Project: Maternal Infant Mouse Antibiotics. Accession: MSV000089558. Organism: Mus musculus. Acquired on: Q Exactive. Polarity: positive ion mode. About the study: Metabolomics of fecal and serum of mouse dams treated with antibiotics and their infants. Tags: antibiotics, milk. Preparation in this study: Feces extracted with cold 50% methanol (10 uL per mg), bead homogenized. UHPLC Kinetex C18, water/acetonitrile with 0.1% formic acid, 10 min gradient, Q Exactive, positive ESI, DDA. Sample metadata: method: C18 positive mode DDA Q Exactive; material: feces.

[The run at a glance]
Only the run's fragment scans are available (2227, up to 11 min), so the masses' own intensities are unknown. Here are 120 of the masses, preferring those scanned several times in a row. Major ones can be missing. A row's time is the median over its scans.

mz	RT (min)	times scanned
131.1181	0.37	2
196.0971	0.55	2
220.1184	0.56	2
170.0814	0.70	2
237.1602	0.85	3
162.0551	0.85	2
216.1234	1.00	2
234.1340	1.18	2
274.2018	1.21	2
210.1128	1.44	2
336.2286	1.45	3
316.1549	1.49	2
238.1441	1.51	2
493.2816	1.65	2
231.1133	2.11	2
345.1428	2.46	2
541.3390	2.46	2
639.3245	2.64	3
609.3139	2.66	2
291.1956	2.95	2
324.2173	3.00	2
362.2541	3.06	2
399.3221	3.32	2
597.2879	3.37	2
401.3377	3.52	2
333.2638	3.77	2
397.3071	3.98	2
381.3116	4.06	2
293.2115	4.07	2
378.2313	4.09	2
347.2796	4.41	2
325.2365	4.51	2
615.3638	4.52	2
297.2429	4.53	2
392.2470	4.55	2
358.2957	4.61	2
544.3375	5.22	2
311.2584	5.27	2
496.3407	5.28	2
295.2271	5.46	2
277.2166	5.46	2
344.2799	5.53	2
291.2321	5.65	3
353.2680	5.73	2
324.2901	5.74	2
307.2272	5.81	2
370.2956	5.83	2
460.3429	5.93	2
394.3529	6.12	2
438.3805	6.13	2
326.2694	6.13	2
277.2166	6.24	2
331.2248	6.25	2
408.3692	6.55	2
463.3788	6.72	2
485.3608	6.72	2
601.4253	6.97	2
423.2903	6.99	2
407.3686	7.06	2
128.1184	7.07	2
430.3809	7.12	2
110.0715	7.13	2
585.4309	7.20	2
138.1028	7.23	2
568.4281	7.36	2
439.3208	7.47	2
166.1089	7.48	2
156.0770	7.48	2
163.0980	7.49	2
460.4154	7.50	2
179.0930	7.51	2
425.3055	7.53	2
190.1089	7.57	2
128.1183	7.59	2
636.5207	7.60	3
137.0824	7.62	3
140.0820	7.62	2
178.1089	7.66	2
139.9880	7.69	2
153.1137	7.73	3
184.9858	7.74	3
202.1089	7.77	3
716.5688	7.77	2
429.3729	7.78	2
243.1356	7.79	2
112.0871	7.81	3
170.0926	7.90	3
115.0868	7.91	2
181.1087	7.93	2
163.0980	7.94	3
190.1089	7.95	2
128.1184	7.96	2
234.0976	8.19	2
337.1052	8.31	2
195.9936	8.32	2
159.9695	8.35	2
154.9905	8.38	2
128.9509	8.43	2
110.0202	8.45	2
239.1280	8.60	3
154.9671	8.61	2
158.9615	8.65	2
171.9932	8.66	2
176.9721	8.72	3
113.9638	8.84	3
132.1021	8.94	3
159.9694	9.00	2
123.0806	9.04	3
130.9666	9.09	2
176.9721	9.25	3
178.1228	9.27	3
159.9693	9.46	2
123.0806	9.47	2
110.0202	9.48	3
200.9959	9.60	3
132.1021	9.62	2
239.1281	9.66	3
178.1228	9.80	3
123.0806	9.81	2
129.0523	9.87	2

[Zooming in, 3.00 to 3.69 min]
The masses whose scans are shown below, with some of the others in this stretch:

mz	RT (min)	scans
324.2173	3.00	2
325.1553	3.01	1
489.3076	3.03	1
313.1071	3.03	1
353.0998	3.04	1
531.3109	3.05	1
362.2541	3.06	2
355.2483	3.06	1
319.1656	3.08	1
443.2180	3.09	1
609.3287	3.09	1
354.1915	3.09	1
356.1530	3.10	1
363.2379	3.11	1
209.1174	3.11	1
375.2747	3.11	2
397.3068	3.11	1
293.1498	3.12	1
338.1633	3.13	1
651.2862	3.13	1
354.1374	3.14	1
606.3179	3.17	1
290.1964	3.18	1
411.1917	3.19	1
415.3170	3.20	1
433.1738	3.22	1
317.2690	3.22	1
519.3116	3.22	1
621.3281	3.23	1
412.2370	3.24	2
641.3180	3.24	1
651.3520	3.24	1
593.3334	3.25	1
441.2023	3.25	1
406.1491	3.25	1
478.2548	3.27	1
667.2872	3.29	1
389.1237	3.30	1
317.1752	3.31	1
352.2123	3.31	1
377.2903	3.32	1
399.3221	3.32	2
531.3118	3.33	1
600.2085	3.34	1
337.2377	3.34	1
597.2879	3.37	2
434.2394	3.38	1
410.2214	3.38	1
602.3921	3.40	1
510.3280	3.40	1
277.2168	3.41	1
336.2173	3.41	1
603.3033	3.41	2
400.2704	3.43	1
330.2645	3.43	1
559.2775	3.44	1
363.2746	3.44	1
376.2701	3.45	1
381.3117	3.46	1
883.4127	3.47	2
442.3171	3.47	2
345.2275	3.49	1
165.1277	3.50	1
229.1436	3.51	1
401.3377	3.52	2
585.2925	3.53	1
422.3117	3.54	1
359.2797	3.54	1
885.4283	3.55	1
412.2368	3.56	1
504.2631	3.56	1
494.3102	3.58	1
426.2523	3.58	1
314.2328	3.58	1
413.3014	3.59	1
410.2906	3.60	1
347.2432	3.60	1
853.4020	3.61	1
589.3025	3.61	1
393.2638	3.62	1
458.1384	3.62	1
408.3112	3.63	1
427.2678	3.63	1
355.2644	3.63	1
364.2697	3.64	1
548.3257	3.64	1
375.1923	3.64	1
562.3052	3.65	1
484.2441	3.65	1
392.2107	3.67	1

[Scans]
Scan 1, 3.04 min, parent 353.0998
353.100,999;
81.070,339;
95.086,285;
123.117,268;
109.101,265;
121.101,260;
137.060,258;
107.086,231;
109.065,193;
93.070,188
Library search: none. No formula scored well. Low-mass fragments fit 137.060 C8H9O2+, 123.117 C9H15+, 109.101 C8H13+, 109.065 C7H9O+, 107.086 C8H11+, 95.086 C7H11+, 93.070 C7H9+, 81.070 C6H9+.

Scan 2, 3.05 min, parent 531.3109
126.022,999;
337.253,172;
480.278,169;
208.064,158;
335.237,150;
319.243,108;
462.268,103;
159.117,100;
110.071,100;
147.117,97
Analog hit: taurohyocholic acid | CC(CCC(=O)NCCS(=O)(=O)O)C1CCC2C3C(O)C(O)C4CC(O)CCC4(C)C3CCC12C | [M+NH4]+ | delta -2.0157 | -H2. Likely C26H43NO7S, observed as [M+NH4]+. Treat the relationship as a lead only.
Assigned peaks: 126.022 = C2H8NO3S+; 147.117 = C11H15+; 159.117 = C12H15+; 208.064 = C7H14NO4S+

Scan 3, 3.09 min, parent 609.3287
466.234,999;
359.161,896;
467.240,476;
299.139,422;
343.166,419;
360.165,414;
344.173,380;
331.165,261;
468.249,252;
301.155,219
C33H45N4O7+; most likely C33H44N4O7 as [M+H]+. No structure assigned. Estimated probability 0.97. Class: Tetrapyrroles and derivatives.
Assigned peaks: 299.139 = C17H19N2O3+; 301.155 = C17H21N2O3+; 331.165 = C18H23N2O4+; 343.166 = C19H23N2O4+; 344.173 = C19H24N2O4+•; 359.161 = C19H23N2O5+; 466.234 = C26H32N3O5+; 468.249 = C26H34N3O5+

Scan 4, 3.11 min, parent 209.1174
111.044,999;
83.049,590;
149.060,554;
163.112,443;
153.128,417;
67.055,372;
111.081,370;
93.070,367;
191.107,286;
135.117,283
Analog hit: Dihydrojasmonic Acid | CCCCCC1C(=O)CCC1CC(=O)O | [M+H-2H2O]+ | delta +31.9898 | +O2. That gives C12H17O3+. The formula is firmer than the structure.
Assigned peaks: 67.055 = C5H7+; 83.049 = C5H7O+; 93.070 = C7H9+; 111.044 = C6H7O2+ loss of C6H10O; 111.081 = C7H11O+ loss of C5H6O2; 149.060 = C9H9O2+ loss of C3H8O; 191.107 = C12H15O2+ loss of H2O

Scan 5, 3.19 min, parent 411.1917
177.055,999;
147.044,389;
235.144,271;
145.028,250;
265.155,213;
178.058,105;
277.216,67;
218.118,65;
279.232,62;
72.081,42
Likely COc1cc(C=CC(=O)NCCCCNC(=O)C=Cc2ccc(O)cc2)ccc1O (C23H26N2O5, [M+H]+). Estimated probability 0.72. Class: Cinnamic acids and derivatives.
Candidates for C23H26N2O5 [M+H]+, with the chance of each: COc1cc(C=CC(=O)NCCCCNC(=O)C=Cc2ccc(O)cc2)ccc1O (0.72); Coumaroyl feruloylputrescine, COc1cc(C=CC(=O)N(CCCCN)C(=O)C=Cc2ccc(O)cc2)ccc1O (0.04); other (0.24)
Assigned peaks: 72.081 = C4H10N+; 145.028 = C9H5O2+; 147.044 = C9H7O2+ coumaroyl acylium; 177.055 = C10H9O3+ feruloyl acylium; 218.118 = C13H16NO2+ (*CCCCNC(=O)C=Cc1ccc(O)cc1); 235.144 = C13H19N2O2+ (*NCCCCNC(=O)C=Cc1ccc(O)cc1); 265.155 = C14H21N2O3+

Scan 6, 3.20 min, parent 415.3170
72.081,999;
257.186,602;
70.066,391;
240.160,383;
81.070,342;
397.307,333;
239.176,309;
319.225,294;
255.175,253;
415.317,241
C22H43N2O5+; most likely C22H42N2O5 as [M+H]+. No structure assigned. Estimated probability 0.86.
Assigned peaks: 70.066 = C4H8N+; 72.081 = C4H10N+; 81.070 = C6H9+; 239.176 = C13H23N2O2+; 240.160 = C13H22NO3+; 257.186 = C13H25N2O3+; 397.307 = C22H41N2O4+ loss of H2O; 415.317 = precursor

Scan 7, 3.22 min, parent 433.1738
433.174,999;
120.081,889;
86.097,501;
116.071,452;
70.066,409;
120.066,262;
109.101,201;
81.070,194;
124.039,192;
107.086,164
Comes out with scan 5, and together they fit one molecule, C23H26N2O5, as [M+H]+ there and [M+Na]+ here. That would make the ion C23H26N2NaO5+.
Assigned peaks: 70.066 = C4H8N+; 81.070 = C6H9+; 86.097 = C5H12N+; 107.086 = C8H11+; 109.101 = C8H13+; 116.071 = C5H10NO2+; 120.066 = C4H10NO3+; 120.081 = C8H10N+; 124.039 = C6H6NO2+; 433.174 = precursor

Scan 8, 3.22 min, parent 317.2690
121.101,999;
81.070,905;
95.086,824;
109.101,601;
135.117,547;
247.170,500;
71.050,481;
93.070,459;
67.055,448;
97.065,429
C18H37O4+; most likely C18H36O4 as [M+H]+. No structure assigned. Estimated probability 0.93.
Assigned peaks: 67.055 = C5H7+; 71.050 = C4H7O+; 81.070 = C6H9+; 93.070 = C7H9+; 95.086 = C7H11+; 97.065 = C6H9O+; 109.101 = C8H13+

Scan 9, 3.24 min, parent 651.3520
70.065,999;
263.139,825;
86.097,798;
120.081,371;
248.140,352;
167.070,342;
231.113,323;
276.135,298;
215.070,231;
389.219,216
C34H47N6O7+; most likely C34H46N6O7 as [M+H]+. No structure assigned. Estimated probability 0.99. Class: Polypeptides.
Assigned peaks: 70.065 = C4H8N+; 86.097 = C5H12N+; 120.081 = C8H10N+; 167.070 = C9H11O3+; 215.070 = C13H11O3+; 231.113 = C13H15N2O2+; 248.140 = C13H18N3O2+; 263.139 = C14H19N2O3+; 276.135 = C14H18N3O3+; 389.219 = C20H29N4O4+

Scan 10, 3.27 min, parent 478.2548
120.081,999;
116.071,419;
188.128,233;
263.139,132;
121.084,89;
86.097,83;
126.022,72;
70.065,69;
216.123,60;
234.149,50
C24H36N3O7+; most likely C24H35N3O7 as [M+H]+. No structure assigned. Estimated probability 0.97.
Assigned peaks: 70.065 = C4H8N+; 86.097 = C5H12N+; 116.071 = C5H10NO2+; 120.081 = C8H10N+; 188.128 = C9H18NO3+; 216.123 = C10H18NO4+; 234.149 = C14H20NO2+; 263.139 = C14H19N2O3+

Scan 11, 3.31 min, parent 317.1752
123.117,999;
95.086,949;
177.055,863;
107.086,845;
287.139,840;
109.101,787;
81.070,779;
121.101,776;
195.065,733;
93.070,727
Ion formula C19H25O4+; adduct and structure open. Estimated probability 0.98.
Assigned peaks: 81.070 = C6H9+; 93.070 = C7H9+; 95.086 = C7H11+; 107.086 = C8H11+; 109.101 = C8H13+; 123.117 = C9H15+; 177.055 = C10H9O3+; 195.065 = C10H11O4+

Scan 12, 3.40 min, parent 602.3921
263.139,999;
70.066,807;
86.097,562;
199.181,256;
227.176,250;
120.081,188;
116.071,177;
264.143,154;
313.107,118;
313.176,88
C32H52N5O6+; most likely C32H51N5O6 as [M+H]+. No structure assigned. Estimated probability 0.96. Class: Polypeptides.
Assigned peaks: 70.066 = C4H8N+; 86.097 = C5H12N+; 116.071 = C5H10NO2+; 120.081 = C8H10N+; 199.181 = C11H23N2O+; 227.176 = C12H23N2O2+; 263.139 = C14H19N2O3+; 313.107 = C18H17O5+; 313.176 = C15H25N2O5+

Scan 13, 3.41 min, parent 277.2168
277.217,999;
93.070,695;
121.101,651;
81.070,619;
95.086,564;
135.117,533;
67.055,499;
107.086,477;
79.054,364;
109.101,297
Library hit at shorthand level: FA 18:4 | C18H28O2 | [M+H]+. Class: fatty acid.
Assigned peaks: 67.055 = C5H7+; 79.054 = C6H7+; 81.070 = C6H9+; 93.070 = C7H9+; 95.086 = C7H11+; 107.086 = C8H11+; 109.101 = C8H13+; 277.217 = precursor

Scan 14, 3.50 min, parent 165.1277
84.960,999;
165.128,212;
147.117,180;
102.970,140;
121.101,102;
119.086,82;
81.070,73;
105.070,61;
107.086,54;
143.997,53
Ion formula C11H17O+; adduct and structure open. Possibly formed in the source. Much of the strong signal is not assigned to this ion.

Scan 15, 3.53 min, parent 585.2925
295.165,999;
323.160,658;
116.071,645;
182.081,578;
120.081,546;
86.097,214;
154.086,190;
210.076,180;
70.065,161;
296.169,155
C30H41N4O8+; most likely C30H40N4O8 as [M+H]+. No structure assigned. Estimated probability 0.77.
Assigned peaks: 70.065 = C4H8N+; 86.097 = C5H12N+; 116.071 = C5H10NO2+; 120.081 = C8H10N+; 154.086 = C8H12NO2+; 182.081 = C9H12NO3+; 210.076 = C10H12NO4+; 295.165 = C15H23N2O4+; 323.160 = C16H23N2O5+

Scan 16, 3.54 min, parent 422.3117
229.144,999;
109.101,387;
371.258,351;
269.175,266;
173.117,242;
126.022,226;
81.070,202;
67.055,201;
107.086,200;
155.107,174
Likely the lipid MG 18:1;O3 (C21H40O7, [M+NH4]+). Estimated probability 0.71.
Assigned peaks: 67.055 = C5H7+; 81.070 = C6H9+; 107.086 = C8H11+; 109.101 = C8H13+; 155.107 = C9H15O2+; 173.117 = C9H17O3+; 229.144 = C12H21O4+

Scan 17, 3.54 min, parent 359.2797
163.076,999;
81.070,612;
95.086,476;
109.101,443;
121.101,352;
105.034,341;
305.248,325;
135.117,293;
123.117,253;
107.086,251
Ion formula C20H39O5+; adduct and structure open. Estimated probability 0.99.
Assigned peaks: 81.070 = C6H9+; 95.086 = C7H11+; 105.034 = C7H5O+; 107.086 = C8H11+; 109.101 = C8H13+; 123.117 = C9H15+; 163.076 = C10H11O2+; 305.248 = C20H33O2+ loss of 3 H2O

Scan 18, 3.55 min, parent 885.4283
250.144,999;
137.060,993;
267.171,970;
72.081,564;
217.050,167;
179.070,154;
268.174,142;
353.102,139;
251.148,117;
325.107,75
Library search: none. No formula scored well. Low-mass fragments fit 137.060 C8H9O2+, 72.081 C4H10N+.

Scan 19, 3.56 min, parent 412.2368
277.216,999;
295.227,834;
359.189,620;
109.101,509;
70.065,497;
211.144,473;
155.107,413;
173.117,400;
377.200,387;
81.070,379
Ion formula C18H38NO7S+; adduct and structure open. Estimated probability 0.92.
Assigned peaks: 81.070 = C6H9+; 109.101 = C8H13+; 155.107 = C9H15O2+; 173.117 = C9H17O3+; 359.189 = C18H31O5S+ loss of 2 H2O + NH3; 377.200 = C18H33O6S+ loss of H2O + NH3

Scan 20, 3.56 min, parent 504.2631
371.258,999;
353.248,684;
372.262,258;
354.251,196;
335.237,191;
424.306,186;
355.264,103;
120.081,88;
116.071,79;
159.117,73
C24H42NO8S+; most likely C24H38O8S as [M+NH4]+. No structure assigned.

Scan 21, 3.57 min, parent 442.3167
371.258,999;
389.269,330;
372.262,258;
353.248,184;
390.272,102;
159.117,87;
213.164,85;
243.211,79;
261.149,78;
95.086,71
Tentatively alpha-Phocaecholic acid, CC(CC(O)C(=O)O)C1CCC2C3C(O)CC4CC(O)CCC4(C)C3CC(O)C12C or a related isomer (C24H40O6, [M+NH4]+). Estimated probability 0.51. Class: Steroids and steroid derivatives.
Candidates for C24H40O6 [M+NH4]+, with the chance of each: alpha-Phocaecholic acid, CC(CC(O)C(=O)O)C1CCC2C3C(O)CC4CC(O)CCC4(C)C3CC(O)C12C (0.30); CC(CC(O)C(=O)O)C1CC(O)C2C3C(O)CC4CC(O)CCC4(C)C3CCC12C (0.11); 1b,3a,7b-Trihydroxy-5b-cholanoic acid, CC12CCC3C(C(O)CC4CC(O)CC(O)C43C)C1CCC2C(O)CCCC(=O)O (0.08); CC(CCC(=O)O)C1CCC2C3C(O)CC4CC(O)CCC4(CO)C3CC(O)C12C (0.04); CC(CCC(=O)O)C1(O)CCC2C3C(O)CC4CC(O)CCC4(C)C3CC(O)C21C (0.03); other (0.44)
Assigned peaks: 95.086 = C7H11+; 159.117 = C12H15+; 213.164 = C16H21+; 243.211 = C18H27+; 353.248 = C24H33O2+; 371.258 = C24H35O3+; 389.269 = C24H37O4+ loss of 2 H2O + NH3

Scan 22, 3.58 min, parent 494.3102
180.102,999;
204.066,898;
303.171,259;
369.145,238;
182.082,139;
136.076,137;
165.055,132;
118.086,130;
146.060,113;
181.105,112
Tentative composition C27H44NO7+. This scan alone may not settle the call. Estimated probability 0.62.
Assigned peaks: 118.086 = C5H12NO2+; 136.076 = C8H10NO+; 146.060 = C9H8NO+; 165.055 = C9H9O3+; 180.102 = C10H14NO2+; 182.082 = C9H12NO3+; 204.066 = C11H10NO3+

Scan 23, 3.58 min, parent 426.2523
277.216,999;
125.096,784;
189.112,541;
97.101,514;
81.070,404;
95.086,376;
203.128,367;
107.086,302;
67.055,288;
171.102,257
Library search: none. Ranked ion formulas (unconfirmed): C19H40NO7S+ 0.29. Low-mass fragments fit 171.102 C9H15O3+, 125.096 C8H13O+, 107.086 C8H11+, 97.101 C7H13+, 95.086 C7H11+, 81.070 C6H9+, 67.055 C5H7+.

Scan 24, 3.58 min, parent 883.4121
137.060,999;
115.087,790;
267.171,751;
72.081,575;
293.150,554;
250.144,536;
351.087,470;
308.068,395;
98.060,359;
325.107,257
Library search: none. No formula scored well. Low-mass fragments fit 137.060 C8H9O2+, 115.087 C5H11N2O+, 98.060 C5H8NO+, 72.081 C4H10N+.

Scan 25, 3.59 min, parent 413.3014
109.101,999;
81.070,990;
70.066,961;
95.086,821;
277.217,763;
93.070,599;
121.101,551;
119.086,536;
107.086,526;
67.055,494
Tentative composition C22H41N2O5+. This scan alone may not settle the call. Estimated probability 0.76.
Assigned peaks: 67.055 = C5H7+; 70.066 = C4H8N+; 81.070 = C6H9+; 93.070 = C7H9+; 95.086 = C7H11+; 107.086 = C8H11+; 109.101 = C8H13+; 119.086 = C9H11+; 277.217 = C18H29O2+

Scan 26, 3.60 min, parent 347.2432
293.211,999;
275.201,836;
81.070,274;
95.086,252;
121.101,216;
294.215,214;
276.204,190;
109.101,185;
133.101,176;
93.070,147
C18H35O6+; most likely C18H34O6 as [M+H]+. No structure assigned. Estimated probability 1.00. Class: Fatty Acyls.
Assigned peaks: 81.070 = C6H9+; 93.070 = C7H9+; 95.086 = C7H11+; 109.101 = C8H13+; 275.201 = C18H27O2+; 293.211 = C18H29O3+ loss of 3 H2O

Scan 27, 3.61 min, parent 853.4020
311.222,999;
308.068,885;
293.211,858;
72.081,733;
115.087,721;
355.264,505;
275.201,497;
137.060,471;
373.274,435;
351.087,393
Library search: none. No formula scored well. Low-mass fragments fit 137.060 C8H9O2+, 115.087 C5H11N2O+, 72.081 C4H10N+.

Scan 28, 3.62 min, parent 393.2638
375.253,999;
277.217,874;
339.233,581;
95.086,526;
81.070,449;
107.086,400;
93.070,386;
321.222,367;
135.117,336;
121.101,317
Precursor ion composition C23H37O5+; no structure assigned.
Assigned peaks: 81.070 = C6H9+; 93.070 = C7H9+; 95.086 = C7H11+; 107.086 = C8H11+; 277.217 = C18H29O2+; 321.222 = C23H29O+; 339.233 = C23H31O2+ loss of 3 H2O; 375.253 = C23H35O4+ loss of H2O

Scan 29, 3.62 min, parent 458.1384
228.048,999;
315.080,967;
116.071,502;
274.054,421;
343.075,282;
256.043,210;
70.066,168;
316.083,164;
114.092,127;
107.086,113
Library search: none. Ranked ion formulas (unconfirmed): C22H24N3O6S+ 0.85. The first would be C22H23N3O6S as [M+H]+. Assuming C22H24N3O6S+: assigned product ions: 343.075 C17H15N2O4S+, 315.080 C16H15N2O3S+, 274.054 C14H12NO3S+, 256.043 C14H10NO2S+, 228.048 C13H10NOS+, 116.071 C5H10NO2+, 114.092 C6H12NO+, 107.086 C8H11+, 70.066 C4H8N+.

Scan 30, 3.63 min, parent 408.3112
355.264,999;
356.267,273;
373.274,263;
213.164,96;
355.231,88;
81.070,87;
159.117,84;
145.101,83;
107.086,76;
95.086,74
Tentatively 7alpha-hydroxy-3-oxo-5beta-cholan-24-oate, CC(CCC(=O)O)C1CCC2C3C(O)CC4CC(=O)CCC4(C)C3CCC12C or a related isomer (C24H38O4, [M+NH4]+). Estimated probability 0.68. Class: Steroids and steroid derivatives.
Assigned peaks: 81.070 = C6H9+; 95.086 = C7H11+; 107.086 = C8H11+; 145.101 = C11H13+; 159.117 = C12H15+; 213.164 = C16H21+; 355.264 = C24H35O2+ loss of 2 H2O + NH3; 373.274 = C24H37O3+ loss of H2O + NH3

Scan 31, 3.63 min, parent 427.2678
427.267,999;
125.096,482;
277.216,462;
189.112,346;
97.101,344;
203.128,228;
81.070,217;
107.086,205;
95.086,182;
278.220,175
Likely the lipid MG 18:1;O3 (C21H40O7, [M+Na]+). This ion alone may not settle the call. Estimated probability 0.71.
Assigned peaks: 81.070 = C6H9+; 95.086 = C7H11+; 97.101 = C7H13+; 107.086 = C8H11+; 125.096 = C8H13O+; 189.112 = C9H17O4+; 203.128 = C10H19O4+; 277.216 = C18H29O2+; 427.267 = precursor

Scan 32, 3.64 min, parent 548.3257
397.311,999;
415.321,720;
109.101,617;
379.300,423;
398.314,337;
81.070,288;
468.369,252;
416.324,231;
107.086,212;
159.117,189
Ion formula C27H50NO8S+; adduct and structure open. Estimated probability 0.94.
Assigned peaks: 81.070 = C6H9+; 107.086 = C8H11+; 109.101 = C8H13+; 159.117 = C12H15+; 468.369 = C27H50NO5+ loss of SO3

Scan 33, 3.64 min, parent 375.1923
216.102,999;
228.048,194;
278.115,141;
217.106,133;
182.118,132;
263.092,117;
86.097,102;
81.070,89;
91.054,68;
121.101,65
C20H27N2O5+; most likely C20H26N2O5 as [M+H]+. No structure assigned. Estimated probability 0.97. Class: Carboxylic acids and derivatives.
Assigned peaks: 81.070 = C6H9+; 86.097 = C5H12N+; 91.054 = C7H7+; 182.118 = C10H16NO2+; 216.102 = C13H14NO2+; 263.092 = C14H15O5+; 278.115 = C15H18O5+•

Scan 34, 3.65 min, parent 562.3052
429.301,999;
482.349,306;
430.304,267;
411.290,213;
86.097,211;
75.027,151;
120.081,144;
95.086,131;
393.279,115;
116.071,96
Tentative composition C27H48NO9S+.

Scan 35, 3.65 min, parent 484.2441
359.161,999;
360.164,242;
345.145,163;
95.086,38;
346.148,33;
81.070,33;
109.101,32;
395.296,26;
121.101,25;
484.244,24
Tentative composition C26H34N3O6+. This scan alone may not settle the call. Estimated probability 0.76.
Assigned peaks: 345.145 = C18H21N2O5+; 359.161 = C19H23N2O5+; 484.244 = precursor

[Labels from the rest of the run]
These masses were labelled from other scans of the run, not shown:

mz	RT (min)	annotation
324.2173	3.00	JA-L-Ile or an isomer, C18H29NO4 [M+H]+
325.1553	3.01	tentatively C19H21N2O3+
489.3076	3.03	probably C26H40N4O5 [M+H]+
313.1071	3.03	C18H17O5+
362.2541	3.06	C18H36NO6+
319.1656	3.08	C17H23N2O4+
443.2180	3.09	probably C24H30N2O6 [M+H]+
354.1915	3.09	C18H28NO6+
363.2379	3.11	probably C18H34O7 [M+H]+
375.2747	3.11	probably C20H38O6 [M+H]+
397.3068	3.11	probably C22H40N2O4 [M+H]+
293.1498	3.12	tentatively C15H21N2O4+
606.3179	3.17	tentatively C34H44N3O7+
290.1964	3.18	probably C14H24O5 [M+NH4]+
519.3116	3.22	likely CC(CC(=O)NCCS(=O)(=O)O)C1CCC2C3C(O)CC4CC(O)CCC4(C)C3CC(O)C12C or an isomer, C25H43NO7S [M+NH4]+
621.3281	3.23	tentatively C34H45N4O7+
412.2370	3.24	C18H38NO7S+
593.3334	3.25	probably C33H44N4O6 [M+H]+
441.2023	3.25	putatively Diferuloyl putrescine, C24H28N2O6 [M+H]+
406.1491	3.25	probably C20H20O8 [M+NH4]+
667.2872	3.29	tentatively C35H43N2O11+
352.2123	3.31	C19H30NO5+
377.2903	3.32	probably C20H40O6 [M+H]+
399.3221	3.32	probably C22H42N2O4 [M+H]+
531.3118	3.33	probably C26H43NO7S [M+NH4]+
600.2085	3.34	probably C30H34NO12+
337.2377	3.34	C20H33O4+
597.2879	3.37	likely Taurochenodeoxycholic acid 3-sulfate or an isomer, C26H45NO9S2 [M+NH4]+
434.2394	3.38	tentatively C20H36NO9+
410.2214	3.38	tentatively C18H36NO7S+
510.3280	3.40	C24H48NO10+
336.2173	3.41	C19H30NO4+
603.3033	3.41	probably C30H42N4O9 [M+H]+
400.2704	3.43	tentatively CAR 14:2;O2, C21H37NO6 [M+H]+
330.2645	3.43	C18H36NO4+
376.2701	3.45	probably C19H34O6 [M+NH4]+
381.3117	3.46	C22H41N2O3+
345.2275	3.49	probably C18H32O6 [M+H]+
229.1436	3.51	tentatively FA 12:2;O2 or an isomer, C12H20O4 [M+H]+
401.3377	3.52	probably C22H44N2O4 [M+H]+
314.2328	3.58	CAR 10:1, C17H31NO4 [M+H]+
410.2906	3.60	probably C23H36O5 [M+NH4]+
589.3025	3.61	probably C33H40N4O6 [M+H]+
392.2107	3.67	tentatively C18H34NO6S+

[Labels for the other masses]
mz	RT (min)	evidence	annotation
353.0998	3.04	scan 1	unlabelled
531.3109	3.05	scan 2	probably C26H43NO7S [M+NH4]+
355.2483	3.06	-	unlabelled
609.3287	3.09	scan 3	probably C33H44N4O7 [M+H]+
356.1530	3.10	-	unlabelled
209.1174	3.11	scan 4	C12H17O3+
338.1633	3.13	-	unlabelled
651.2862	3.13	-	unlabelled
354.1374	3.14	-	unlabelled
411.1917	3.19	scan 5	likely COc1cc(C=CC(=O)NCCCCNC(=O)C=Cc2ccc(O)cc2)ccc1O, C23H26N2O5 [M+H]+
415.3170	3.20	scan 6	probably C22H42N2O5 [M+H]+
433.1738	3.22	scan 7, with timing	probably [M+Na]+ of the molecule that gives 411.1917 (C23H26N2O5)
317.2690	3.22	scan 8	probably C18H36O4 [M+H]+
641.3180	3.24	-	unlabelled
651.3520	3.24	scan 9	probably C34H46N6O7 [M+H]+
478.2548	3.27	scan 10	probably C24H35N3O7 [M+H]+
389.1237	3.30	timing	probably [M+H]+ of the molecule that gives 406.1491 (C20H20O8)
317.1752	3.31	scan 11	C19H25O4+
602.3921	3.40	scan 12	probably C32H51N5O6 [M+H]+
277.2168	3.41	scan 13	putatively FA 18:4, C18H28O2 [M+H]+
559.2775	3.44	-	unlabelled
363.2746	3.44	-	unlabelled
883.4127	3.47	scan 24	unlabelled
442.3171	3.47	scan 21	tentatively alpha-Phocaecholic acid or an isomer, C24H40O6 [M+NH4]+
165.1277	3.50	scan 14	probably C11H17O+ (the spectrum may be mixed)
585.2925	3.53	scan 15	probably C30H40N4O8 [M+H]+
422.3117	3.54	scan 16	likely MG 18:1;O3, C21H40O7 [M+NH4]+
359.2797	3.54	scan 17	C20H39O5+
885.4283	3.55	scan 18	unlabelled
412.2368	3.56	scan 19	C18H38NO7S+
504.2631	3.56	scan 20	probably C24H38O8S [M+NH4]+
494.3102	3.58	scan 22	tentatively C27H44NO7+
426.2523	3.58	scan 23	unlabelled
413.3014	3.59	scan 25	tentatively C22H41N2O5+
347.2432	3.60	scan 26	probably C18H34O6 [M+H]+
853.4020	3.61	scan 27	unlabelled
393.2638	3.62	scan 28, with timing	probably [M+H]+ of the molecule that gives 410.2906 (C23H36O5)
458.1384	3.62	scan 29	unlabelled
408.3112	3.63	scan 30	tentatively 7alpha-hydroxy-3-oxo-5beta-cholan-24-oate or an isomer, C24H38O4 [M+NH4]+
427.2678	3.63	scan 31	likely MG 18:1;O3, C21H40O7 [M+Na]+
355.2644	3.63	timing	probably [M+H-2H2O]+ of the molecule that gives 408.3112 (tentatively 7alpha-hydroxy-3-oxo-5beta-cholan-24-oate or an isomer)
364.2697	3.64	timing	probably [M+NH4]+ of the molecule that gives 347.2432 (C18H34O6)
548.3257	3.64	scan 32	C27H50NO8S+
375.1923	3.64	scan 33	probably C20H26N2O5 [M+H]+
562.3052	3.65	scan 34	tentatively C27H48NO9S+
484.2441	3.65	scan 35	tentatively C26H34N3O6+

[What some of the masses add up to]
- At 3.19 min, 2 masses probably come from one molecule, likely COc1cc(C=CC(=O)NCCCCNC(=O)C=Cc2ccc(O)cc2)ccc1O (C23H26N2O5): 411.1917 [M+H]+ and 433.1738 [M+Na]+.
- At 3.25 min, 2 masses probably come from one molecule, C20H20O8: 406.1491 [M+NH4]+ and 389.1237 [M+H]+.
- At 3.60 min, 2 masses probably come from one molecule, C23H36O5: 410.2906 [M+NH4]+ and 393.2638 [M+H]+.
- At 3.60 min, 2 masses probably come from one molecule, C18H34O6: 347.2432 [M+H]+ and 364.2697 [M+NH4]+.
- At 3.63 min, 2 masses probably come from one molecule, tentatively 7alpha-hydroxy-3-oxo-5beta-cholan-24-oate or an isomer (C24H38O4): 408.3112 [M+NH4]+ and 355.2644 [M+H-2H2O]+.